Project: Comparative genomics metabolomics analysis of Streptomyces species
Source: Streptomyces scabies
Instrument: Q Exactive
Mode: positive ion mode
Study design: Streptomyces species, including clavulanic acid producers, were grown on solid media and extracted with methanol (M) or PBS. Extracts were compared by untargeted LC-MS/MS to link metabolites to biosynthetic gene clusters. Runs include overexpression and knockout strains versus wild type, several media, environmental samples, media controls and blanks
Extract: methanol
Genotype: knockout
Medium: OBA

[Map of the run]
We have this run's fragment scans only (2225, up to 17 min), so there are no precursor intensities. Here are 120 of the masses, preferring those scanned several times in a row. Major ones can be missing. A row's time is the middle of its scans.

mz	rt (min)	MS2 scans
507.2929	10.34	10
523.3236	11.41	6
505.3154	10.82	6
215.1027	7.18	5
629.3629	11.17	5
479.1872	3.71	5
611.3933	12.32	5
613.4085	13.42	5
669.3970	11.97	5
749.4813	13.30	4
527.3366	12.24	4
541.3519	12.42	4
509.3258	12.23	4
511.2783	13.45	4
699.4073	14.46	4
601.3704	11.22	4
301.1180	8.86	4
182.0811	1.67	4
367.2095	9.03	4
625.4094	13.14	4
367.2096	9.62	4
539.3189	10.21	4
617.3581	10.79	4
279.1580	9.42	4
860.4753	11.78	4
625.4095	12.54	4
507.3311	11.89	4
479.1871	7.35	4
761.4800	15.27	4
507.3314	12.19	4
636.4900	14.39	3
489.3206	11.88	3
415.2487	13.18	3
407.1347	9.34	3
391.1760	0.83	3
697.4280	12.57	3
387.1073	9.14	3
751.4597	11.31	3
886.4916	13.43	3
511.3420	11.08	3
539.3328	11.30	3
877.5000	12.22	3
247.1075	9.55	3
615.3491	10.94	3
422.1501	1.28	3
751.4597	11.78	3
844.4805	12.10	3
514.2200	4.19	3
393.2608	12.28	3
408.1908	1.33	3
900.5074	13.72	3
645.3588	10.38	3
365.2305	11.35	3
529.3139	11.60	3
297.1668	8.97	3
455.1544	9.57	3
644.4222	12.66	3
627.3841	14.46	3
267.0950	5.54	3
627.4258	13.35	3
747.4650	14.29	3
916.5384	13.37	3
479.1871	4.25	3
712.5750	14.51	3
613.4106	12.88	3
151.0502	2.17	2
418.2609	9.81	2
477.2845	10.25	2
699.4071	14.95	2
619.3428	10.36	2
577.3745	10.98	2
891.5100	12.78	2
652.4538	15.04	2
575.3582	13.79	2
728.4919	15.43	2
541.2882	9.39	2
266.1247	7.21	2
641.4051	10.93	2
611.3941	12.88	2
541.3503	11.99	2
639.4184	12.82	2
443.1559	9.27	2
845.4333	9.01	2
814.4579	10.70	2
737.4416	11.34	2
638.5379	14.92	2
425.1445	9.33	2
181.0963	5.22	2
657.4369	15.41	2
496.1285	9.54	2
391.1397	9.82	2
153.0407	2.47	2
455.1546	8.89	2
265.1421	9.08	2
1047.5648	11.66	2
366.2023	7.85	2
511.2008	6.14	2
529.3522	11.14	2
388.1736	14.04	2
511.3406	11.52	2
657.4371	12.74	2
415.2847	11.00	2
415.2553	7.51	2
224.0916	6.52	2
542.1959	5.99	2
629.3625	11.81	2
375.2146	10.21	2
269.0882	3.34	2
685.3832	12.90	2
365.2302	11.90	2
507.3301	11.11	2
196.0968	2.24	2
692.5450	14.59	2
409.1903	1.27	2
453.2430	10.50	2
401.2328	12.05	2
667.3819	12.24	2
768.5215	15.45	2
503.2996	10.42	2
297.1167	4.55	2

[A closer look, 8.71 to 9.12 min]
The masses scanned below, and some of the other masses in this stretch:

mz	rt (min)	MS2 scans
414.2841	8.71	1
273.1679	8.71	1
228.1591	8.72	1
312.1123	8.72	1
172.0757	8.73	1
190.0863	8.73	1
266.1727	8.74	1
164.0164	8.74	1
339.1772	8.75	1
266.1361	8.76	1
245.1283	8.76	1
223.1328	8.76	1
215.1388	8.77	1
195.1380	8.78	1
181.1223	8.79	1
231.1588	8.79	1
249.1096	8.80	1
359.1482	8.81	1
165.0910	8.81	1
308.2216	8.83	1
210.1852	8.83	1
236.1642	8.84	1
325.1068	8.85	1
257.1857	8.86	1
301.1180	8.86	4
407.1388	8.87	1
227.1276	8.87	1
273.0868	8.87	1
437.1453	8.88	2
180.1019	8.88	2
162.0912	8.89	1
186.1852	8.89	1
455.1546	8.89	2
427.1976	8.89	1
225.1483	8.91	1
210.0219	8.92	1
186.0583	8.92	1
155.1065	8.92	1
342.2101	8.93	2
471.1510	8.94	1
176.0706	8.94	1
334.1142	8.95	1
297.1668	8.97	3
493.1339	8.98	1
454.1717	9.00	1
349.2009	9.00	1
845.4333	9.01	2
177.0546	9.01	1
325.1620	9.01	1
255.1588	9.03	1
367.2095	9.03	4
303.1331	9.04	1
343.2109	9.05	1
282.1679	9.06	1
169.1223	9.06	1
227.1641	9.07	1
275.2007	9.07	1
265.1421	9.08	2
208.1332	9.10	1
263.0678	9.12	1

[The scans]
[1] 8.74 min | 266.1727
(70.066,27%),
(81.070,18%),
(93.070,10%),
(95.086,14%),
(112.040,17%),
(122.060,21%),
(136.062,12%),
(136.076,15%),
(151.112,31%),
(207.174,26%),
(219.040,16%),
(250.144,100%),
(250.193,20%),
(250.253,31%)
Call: Ion formula probably C13H25NNaO3+. This ion alone may not settle the call.

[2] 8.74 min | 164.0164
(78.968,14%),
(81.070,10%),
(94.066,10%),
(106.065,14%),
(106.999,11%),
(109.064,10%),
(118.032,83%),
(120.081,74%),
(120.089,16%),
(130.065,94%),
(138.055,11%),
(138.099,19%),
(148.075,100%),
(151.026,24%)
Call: Unassigned.

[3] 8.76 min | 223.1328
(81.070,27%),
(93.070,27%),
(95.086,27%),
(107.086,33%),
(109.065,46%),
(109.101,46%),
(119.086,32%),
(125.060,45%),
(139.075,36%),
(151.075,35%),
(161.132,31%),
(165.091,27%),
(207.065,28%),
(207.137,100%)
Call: Likely formula C13H18O3 ([M+H]+, ion C13H19O3+).
Peaks:
m/z 165.091 C10H13O2+ (loss of C3H6O)
m/z 161.132 C12H17+ (loss of CH2O3)
m/z 151.075 C9H11O2+ (loss of C4H8O)
m/z 139.075 C8H11O2+ (loss of C5H8O)
m/z 125.060 C7H9O2+ (loss of C6H10O)
m/z 119.086 C9H11+
m/z 109.101 C8H13+
m/z 109.065 C7H9O+
m/z 107.086 C8H11+
m/z 95.086 C7H11+
m/z 93.070 C7H9+
m/z 81.070 C6H9+

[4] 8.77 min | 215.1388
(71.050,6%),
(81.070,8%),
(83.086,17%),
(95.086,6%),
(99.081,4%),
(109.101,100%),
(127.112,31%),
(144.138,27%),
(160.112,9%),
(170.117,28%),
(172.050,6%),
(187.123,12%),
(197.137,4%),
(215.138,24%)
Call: Likely formula C10H18N2O3 ([M+H]+, ion C10H19N2O3+).
Peaks:
m/z 215.138 C10H19N2O3+ (precursor)
m/z 170.117 C9H16NO2+ (loss of CH3NO)
m/z 144.138 C8H18NO+ (loss of C2HNO2)
m/z 127.112 C8H15O+ (loss of C2H4N2O2)
m/z 109.101 C8H13+
m/z 99.081 C6H11O+
m/z 95.086 C7H11+
m/z 83.086 C6H11+
m/z 81.070 C6H9+
m/z 71.050 C4H7O+

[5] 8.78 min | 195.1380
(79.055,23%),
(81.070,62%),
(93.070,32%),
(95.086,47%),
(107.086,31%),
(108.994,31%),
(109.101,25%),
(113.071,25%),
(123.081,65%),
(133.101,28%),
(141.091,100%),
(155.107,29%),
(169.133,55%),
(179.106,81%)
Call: Small ions: 155.107 C9H15O2+, 141.091 C8H13O2+, 133.101 C10H13+, 123.081 C8H11O+, 109.101 C8H13+, 107.086 C8H11+, 95.086 C7H11+, 93.070 C7H9+, 81.070 C6H9+, 79.055 C6H7+.

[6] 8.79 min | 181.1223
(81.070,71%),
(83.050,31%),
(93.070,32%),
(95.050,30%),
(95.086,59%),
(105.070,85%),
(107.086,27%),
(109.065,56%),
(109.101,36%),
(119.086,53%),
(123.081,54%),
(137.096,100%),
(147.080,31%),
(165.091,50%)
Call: Small ions: 137.096 C9H13O+, 123.081 C8H11O+, 119.086 C9H11+, 109.101 C8H13+, 109.065 C7H9O+, 107.086 C8H11+, 105.070 C8H9+, 95.086 C7H11+, 95.050 C6H7O+, 93.070 C7H9+, 83.050 C5H7O+, 81.070 C6H9+.

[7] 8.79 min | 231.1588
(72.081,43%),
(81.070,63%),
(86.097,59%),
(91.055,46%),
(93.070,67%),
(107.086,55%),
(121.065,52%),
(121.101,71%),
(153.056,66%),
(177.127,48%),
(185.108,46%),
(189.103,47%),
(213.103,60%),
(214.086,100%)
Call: Losses from the precursor: 3 H2O to 177.127. Small ions: 86.097 C5H12N+, 81.070 C6H9+.

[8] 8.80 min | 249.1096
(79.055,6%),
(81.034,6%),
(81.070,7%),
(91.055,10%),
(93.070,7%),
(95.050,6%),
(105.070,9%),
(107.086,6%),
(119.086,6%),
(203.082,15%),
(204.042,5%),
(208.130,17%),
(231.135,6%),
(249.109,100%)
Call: Likely formula C12H18O4 ([M+Na]+, ion C12H18NaO4+). This scan alone may not settle the call.
Peaks:
m/z 249.109 C12H18NaO4+ (precursor)
m/z 119.086 C9H11+
m/z 107.086 C8H11+
m/z 105.070 C8H9+
m/z 95.050 C6H7O+
m/z 93.070 C7H9+
m/z 91.055 C7H7+
m/z 81.070 C6H9+
m/z 81.034 C5H5O+
m/z 79.055 C6H7+

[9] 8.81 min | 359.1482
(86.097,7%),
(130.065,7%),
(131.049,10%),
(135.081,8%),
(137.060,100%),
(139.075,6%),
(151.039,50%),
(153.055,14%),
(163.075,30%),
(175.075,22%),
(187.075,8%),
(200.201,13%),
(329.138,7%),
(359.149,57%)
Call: [M+H]+ of C20H22O6; probably pinoresinol, COc1cc(C2OCC3C(c4ccc(O)c(OC)c4)OCC23)ccc1O or a near isomer.
Peaks:
m/z 359.149 C20H23O6+ (precursor)
m/z 329.138 C19H21O5+ (loss of CH2O)
m/z 187.075 C12H11O2+
m/z 175.075 C11H11O2+
m/z 163.075 C10H11O2+
m/z 153.055 C8H9O3+
m/z 151.039 C8H7O3+
m/z 139.075 C8H11O2+
m/z 137.060 C8H9O2+
m/z 135.081 C9H11O+
m/z 131.049 C9H7O+
Possible structures for C20H22O6 [M+H]+ (probability):
46% pinoresinol, COc1cc(C2OCC3C(c4ccc(O)c(OC)c4)OCC23)ccc1O
15% COc1ccc(C2OCC3C(c4ccc(OC)c(O)c4)OCC23)cc1O
5% COc1cc(O)cc(C2OCC3C(c4ccc(O)c(OC)c4)OCC23)c1
4% COc1ccc(CC2COC(c3ccc(O)c(OC)c3)C23CO3)cc1O
30% not listed

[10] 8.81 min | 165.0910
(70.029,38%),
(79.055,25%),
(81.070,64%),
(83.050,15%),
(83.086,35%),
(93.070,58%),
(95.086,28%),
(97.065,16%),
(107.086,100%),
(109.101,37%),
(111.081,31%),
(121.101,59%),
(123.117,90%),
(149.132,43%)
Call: Composition C10H13O2+; not identified further.
Peaks:
m/z 121.101 C9H13+ (loss of CO2)
m/z 111.081 C7H11O+ (loss of C3H2O)
m/z 109.101 C8H13+ (loss of C2O2)
m/z 107.086 C8H11+ (loss of C2H2O2)
m/z 97.065 C6H9O+ (loss of C4H4O)
m/z 95.086 C7H11+ (loss of C3H2O2)
m/z 93.070 C7H9+ (loss of C3H4O2)
m/z 83.086 C6H11+ (loss of C4H2O2)
m/z 83.050 C5H7O+ (loss of C5H6O)
m/z 81.070 C6H9+ (loss of C4H4O2)
m/z 79.055 C6H7+ (loss of C4H6O2)
Possible structures for C10H12O2 [M+H]+ (probability):
6% Eugenol, C=CCc1ccc(O)c(OC)c1
5% 1-phenylethyl acetate, CC(=O)OC(C)c1ccccc1
3% Benzyl propionate, CCC(=O)OCc1ccccc1
86% not listed

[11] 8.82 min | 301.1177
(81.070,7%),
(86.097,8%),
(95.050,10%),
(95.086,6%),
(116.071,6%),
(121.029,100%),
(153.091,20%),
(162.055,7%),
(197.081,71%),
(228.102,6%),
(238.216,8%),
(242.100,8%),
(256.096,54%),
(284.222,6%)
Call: Ion formula probably C16H17N2O4+.
Peaks:
m/z 228.102 C14H14NO2+ (loss of C2H3NO2)
m/z 197.081 C10H13O4+
m/z 162.055 C9H8NO2+
m/z 153.091 C9H13O2+
m/z 121.029 C7H5O2+
m/z 116.071 C5H10NO2+
m/z 95.086 C7H11+
m/z 95.050 C6H7O+
m/z 81.070 C6H9+

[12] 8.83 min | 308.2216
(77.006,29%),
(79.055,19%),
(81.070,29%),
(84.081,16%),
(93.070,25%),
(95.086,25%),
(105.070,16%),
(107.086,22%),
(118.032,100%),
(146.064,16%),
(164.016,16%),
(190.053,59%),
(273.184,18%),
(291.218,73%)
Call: Likely formula C18H26O3 ([M+NH4]+, ion C18H30NO3+).

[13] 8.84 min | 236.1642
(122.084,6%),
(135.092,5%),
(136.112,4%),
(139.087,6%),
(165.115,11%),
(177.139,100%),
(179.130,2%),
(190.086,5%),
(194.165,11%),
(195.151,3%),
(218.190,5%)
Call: Ion formula probably C14H22NO2+.

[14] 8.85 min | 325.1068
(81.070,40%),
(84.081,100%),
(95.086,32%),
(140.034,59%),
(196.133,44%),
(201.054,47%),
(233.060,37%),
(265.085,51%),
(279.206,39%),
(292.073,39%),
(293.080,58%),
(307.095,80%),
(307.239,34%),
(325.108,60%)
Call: Losses from the precursor: CH4O to 293.080, C2H4O2 to 265.085. Small ions: 140.034 C6H6NO3+, 95.086 C7H11+, 84.081 C5H10N+, 81.070 C6H9+.

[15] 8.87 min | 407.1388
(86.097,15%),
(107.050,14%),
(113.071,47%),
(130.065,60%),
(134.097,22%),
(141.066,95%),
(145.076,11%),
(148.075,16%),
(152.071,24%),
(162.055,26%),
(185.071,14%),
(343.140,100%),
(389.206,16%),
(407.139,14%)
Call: Small ions: 152.071 C8H10NO2+, 148.075 C9H10NO+, 145.076 C9H9N2+, 141.066 C6H9N2O2+, 134.097 C9H12N+, 130.065 C9H8N+, 113.071 C5H9N2O+, 107.050 C7H7O+, 86.097 C5H12N+. Ranked ion formulas (unconfirmed): C18H23N4O5S+ 0.09.

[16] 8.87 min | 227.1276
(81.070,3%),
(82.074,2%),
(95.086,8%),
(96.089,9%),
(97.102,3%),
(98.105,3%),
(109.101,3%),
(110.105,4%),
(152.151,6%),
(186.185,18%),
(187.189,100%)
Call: Appears at about the same time as scan 8, and together they fit one molecule, C12H18O4, as [M+Na]+ there and [M+H]+ here. That would make the ion C12H19O4+.

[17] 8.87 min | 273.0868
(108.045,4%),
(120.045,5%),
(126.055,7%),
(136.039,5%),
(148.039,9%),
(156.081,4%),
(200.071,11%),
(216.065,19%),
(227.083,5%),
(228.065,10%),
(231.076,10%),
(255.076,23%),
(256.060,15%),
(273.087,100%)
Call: Likely formula C14H12N2O4 ([M+H]+, ion C14H13N2O4+).
Peaks:
m/z 273.087 C14H13N2O4+ (precursor)
m/z 256.060 C14H10NO4+ (loss of NH3)
m/z 255.076 C14H11N2O3+ (loss of H2O)
m/z 231.076 C12H11N2O3+ (loss of C2H2O)
m/z 228.065 C13H10NO3+ (loss of CH3NO)
m/z 227.083 C13H11N2O2+ (loss of CH2O2)
m/z 216.065 C12H10NO3+ (loss of C2H3NO)
m/z 200.071 C12H10NO2+ (loss of C2H3NO2)
m/z 156.081 C11H10N+
m/z 148.039 C8H6NO2+
m/z 136.039 C7H6NO2+
m/z 126.055 C6H8NO2+
m/z 120.045 C7H6NO+
m/z 108.045 C6H6NO+

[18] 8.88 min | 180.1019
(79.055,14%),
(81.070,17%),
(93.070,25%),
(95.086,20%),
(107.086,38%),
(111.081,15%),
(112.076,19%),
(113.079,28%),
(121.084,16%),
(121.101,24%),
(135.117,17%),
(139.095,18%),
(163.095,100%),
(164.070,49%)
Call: Likely formula C10H13NO2 ([M+H]+, ion C10H14NO2+). This scan alone may not settle the call.
Peaks:
m/z 164.070 C9H10NO2+ (loss of CH4)
m/z 121.101 C9H13+ (loss of CHNO2)
m/z 112.076 C6H10NO+ (loss of C4H4O)
m/z 111.081 C7H11O+ (loss of C3H3NO)
m/z 107.086 C8H11+ (loss of C2H3NO2)
m/z 95.086 C7H11+ (loss of C3H3NO2)
m/z 93.070 C7H9+ (loss of C3H5NO2)
m/z 81.070 C6H9+ (loss of C4H5NO2)
m/z 79.055 C6H7+

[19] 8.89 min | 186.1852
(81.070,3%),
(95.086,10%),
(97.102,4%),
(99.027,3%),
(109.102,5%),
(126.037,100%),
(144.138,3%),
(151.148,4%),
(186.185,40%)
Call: Ion formula probably C11H24NO+. Some main peaks are unassigned, so the spectrum may be mixed.

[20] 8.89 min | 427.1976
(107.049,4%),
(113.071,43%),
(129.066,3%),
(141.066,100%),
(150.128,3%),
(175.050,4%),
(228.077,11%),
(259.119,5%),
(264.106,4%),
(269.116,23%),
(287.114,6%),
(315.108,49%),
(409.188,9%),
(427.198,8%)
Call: Likely formula C22H26N4O5 ([M+H]+, ion C22H27N4O5+).
Peaks:
m/z 427.198 C22H27N4O5+ (precursor)
m/z 409.188 C22H25N4O4+ (loss of H2O)
m/z 315.108 C15H15N4O4+
m/z 287.114 C14H15N4O3+
m/z 269.116 C15H15N3O2+•
m/z 259.119 C13H15N4O2+
m/z 228.077 C12H10N3O2+
m/z 141.066 C6H9N2O2+
m/z 113.071 C5H9N2O+

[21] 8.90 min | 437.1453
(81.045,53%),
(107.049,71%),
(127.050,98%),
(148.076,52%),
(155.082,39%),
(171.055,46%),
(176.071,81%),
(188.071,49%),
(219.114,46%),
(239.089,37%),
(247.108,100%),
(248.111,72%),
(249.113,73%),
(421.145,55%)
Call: Likely formula C22H20N4O6 ([M+H]+, ion C22H21N4O6+).
Peaks:
m/z 247.108 C13H15N2O3+
m/z 219.114 C12H15N2O2+
m/z 188.071 C11H10NO2+
m/z 176.071 C10H10NO2+
m/z 171.055 C10H7N2O+
m/z 155.082 C7H11N2O2+
m/z 148.076 C9H10NO+
m/z 127.050 C5H7N2O2+
m/z 107.049 C7H7O+
m/z 81.045 C4H5N2+

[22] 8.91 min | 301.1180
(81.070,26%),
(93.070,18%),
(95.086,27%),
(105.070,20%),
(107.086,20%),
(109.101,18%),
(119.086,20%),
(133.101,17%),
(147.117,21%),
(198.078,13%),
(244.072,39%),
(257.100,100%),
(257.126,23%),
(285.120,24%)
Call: Ion formula probably C16H17N2O4+. This scan alone may not settle the call.

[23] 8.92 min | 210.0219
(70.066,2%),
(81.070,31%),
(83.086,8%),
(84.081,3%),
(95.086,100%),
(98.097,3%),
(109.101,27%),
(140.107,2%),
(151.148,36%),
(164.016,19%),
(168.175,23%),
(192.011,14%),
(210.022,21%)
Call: Ion formula probably C9H8NO3S+. This spectrum alone may not be enough to confirm it. Some main peaks are unassigned, so the spectrum may be mixed.

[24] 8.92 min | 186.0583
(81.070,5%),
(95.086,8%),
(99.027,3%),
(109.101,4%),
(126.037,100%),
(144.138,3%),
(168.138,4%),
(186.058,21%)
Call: Likely CC(=O)OCCc1scnc1C (C8H11NO2S, [M+H]+).
Peaks:
m/z 186.058 C8H12NO2S+ (precursor)
m/z 126.037 C6H8NS+ (*CCc1scnc1C)
m/z 95.086 C7H11+ (loss of CHNO2S)
m/z 81.070 C6H9+
Possible structures for C8H11NO2S [M+H]+ (probability):
76% CC(=O)OCCc1scnc1C
24% not listed

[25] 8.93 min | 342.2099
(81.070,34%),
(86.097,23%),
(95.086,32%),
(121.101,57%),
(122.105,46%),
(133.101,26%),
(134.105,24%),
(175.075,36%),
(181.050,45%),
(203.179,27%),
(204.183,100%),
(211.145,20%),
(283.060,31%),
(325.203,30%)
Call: Small ions: 133.101 C10H13+, 121.101 C9H13+, 95.086 C7H11+, 86.097 C5H12N+, 81.070 C6H9+.

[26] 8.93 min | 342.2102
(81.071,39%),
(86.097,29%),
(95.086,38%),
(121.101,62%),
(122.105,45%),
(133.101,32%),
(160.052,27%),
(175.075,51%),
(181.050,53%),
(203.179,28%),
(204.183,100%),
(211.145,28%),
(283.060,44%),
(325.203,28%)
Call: Small ions: 133.101 C10H13+, 121.101 C9H13+, 95.086 C7H11+, 86.097 C5H12N+.

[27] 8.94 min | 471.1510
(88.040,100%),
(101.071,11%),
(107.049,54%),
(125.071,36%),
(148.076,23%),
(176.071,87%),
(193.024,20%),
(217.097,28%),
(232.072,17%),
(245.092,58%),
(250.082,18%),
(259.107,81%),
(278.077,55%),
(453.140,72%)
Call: Likely formula C22H22N4O8 ([M+H]+, ion C22H23N4O8+).
Peaks:
m/z 453.140 C22H21N4O7+ (loss of H2O)
m/z 278.077 C12H12N3O5+
m/z 259.107 C14H15N2O3+
m/z 250.082 C11H12N3O4+
m/z 245.092 C13H13N2O3+
m/z 232.072 C11H10N3O3+
m/z 217.097 C12H13N2O2+
m/z 193.024 C8H5N2O4+
m/z 176.071 C10H10NO2+
m/z 148.076 C9H10NO+
m/z 125.071 C6H9N2O+
m/z 107.049 C7H7O+
m/z 101.071 C4H9N2O+
m/z 88.040 C3H6NO2+

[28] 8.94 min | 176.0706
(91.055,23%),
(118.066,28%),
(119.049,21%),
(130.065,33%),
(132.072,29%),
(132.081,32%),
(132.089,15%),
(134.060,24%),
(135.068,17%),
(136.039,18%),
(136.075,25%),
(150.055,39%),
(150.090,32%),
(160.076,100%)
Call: Composition C10H10NO2+; not identified further.
Peaks:
m/z 150.055 C8H8NO2+ (loss of C2H2)
m/z 136.039 C7H6NO2+ (loss of C3H4)
m/z 135.068 C8H9NO+•
m/z 134.060 C8H8NO+ (loss of C2H2O)
m/z 132.081 C9H10N+ (loss of CO2)
m/z 130.065 C9H8N+ (loss of CH2O2)
m/z 119.049 C8H7O+ (loss of C2H3NO)
m/z 118.066 C8H8N+ (loss of C2H2O2)
m/z 91.055 C7H7+ (loss of C3H3NO2)

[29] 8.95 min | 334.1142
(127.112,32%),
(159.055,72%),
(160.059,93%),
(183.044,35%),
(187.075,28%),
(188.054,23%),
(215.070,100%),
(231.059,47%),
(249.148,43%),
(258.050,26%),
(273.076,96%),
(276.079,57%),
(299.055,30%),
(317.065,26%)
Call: Small ions: 159.055 C9H7N2O+, 127.112 C8H15O+. Ranked ion formulas (unconfirmed): C14H16N5O5+ 0.42.

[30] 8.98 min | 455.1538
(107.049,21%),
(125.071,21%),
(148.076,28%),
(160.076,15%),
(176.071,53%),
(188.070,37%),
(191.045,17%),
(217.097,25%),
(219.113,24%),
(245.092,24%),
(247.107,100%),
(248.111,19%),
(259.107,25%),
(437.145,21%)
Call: [M+H]+ of C22H22N4O7; probably 3,4-Dihydroxyphenyl-thaxtomin A, CN1C(=O)C(O)(Cc2ccc(O)c(O)c2)N(C)C(=O)C1Cc1c[nH]c2cccc([N+](=O)[O-])c12 or a near isomer.
Peaks:
m/z 437.145 C22H21N4O6+ (loss of H2O)
m/z 259.107 C14H15N2O3+
m/z 247.107 C13H15N2O3+
m/z 245.092 C13H13N2O3+
m/z 219.113 C12H15N2O2+
m/z 217.097 C12H13N2O2+
m/z 191.045 C9H7N2O3+
m/z 188.070 C11H10NO2+
m/z 176.071 C10H10NO2+
m/z 160.076 C10H10NO+
m/z 148.076 C9H10NO+
m/z 125.071 C6H9N2O+
m/z 107.049 C7H7O+

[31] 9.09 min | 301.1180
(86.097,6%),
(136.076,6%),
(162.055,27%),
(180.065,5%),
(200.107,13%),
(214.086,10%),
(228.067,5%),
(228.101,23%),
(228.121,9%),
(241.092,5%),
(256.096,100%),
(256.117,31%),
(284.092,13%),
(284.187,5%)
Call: Ion formula probably C16H17N2O4+. This scan alone may not settle the call.

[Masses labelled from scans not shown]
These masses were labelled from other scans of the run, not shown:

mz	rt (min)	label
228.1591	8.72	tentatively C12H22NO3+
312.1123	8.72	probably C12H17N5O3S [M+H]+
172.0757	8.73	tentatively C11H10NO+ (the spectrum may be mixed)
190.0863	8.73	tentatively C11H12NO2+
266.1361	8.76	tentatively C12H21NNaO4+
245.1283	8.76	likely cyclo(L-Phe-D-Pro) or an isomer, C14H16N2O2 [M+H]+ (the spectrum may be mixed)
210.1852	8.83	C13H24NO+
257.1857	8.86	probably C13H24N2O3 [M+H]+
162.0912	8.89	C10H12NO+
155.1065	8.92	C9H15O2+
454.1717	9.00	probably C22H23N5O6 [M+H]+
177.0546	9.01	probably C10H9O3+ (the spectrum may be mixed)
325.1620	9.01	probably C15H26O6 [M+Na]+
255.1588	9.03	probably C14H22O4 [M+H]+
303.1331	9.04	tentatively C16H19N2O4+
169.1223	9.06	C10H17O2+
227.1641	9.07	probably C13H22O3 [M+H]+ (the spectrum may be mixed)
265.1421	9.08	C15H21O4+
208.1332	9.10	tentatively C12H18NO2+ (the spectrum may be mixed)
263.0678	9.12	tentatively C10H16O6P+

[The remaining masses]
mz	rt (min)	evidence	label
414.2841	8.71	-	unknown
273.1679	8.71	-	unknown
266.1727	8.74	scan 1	tentatively C13H25NNaO3+
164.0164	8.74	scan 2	unknown
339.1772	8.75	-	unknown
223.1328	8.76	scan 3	probably C13H18O3 [M+H]+
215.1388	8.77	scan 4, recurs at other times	probably C10H18N2O3 [M+H]+ (perhaps background, or a peak's tail)
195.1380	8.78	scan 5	unknown
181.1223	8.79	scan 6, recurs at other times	unknown (perhaps background, or a peak's tail)
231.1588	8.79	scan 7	unknown
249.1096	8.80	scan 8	probably C12H18O4 [M+Na]+
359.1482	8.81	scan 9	likely pinoresinol or an isomer, C20H22O6 [M+H]+
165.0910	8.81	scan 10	C10H13O2+
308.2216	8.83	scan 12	probably C18H26O3 [M+NH4]+
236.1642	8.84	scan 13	tentatively C14H22NO2+
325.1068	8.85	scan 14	unknown
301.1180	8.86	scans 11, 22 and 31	tentatively C16H17N2O4+
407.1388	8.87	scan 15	unknown
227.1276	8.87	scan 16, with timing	probably [M+H]+ of the molecule that gives 249.1096 (C12H18O4)
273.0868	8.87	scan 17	probably C14H12N2O4 [M+H]+
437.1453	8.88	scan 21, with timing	probably [M+H-H2O]+ of the molecule that gives 455.1546 (likely 3,4-Dihydroxyphenyl-thaxtomin A or an isomer)
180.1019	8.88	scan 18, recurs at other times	probably C10H13NO2 [M+H]+ (perhaps background, or a peak's tail)
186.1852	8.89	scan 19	tentatively C11H24NO+ (the spectrum may be mixed)
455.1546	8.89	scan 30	likely 3,4-Dihydroxyphenyl-thaxtomin A or an isomer, C22H22N4O7 [M+H]+
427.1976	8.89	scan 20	probably C22H26N4O5 [M+H]+
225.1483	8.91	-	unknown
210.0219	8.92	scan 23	tentatively C9H8NO3S+ (the spectrum may be mixed)
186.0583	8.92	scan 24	likely CC(=O)OCCc1scnc1C, C8H11NO2S [M+H]+
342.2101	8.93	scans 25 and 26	unknown
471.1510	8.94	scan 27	probably C22H22N4O8 [M+H]+
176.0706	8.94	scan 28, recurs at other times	C10H10NO2+ (perhaps background, or a peak's tail)
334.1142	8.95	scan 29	unknown
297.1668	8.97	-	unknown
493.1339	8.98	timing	probably [M+Na]+ of the molecule that gives 471.1510 (C22H22N4O8)
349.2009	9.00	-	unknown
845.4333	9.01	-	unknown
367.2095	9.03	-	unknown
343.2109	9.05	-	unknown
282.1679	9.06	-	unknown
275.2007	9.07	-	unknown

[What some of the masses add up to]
- At 8.80 min, 2 masses probably come from one molecule, C12H18O4: 249.1096 [M+Na]+ and 227.1276 [M+H]+.
- At 8.89 min, 2 masses probably come from one molecule, likely 3,4-Dihydroxyphenyl-thaxtomin A or an isomer (C22H22N4O7): 455.1546 [M+H]+ and 437.1453 [M+H-H2O]+.
- At 8.94 min, 2 masses probably come from one molecule, C22H22N4O8: 471.1510 [M+H]+ and 493.1339 [M+Na]+.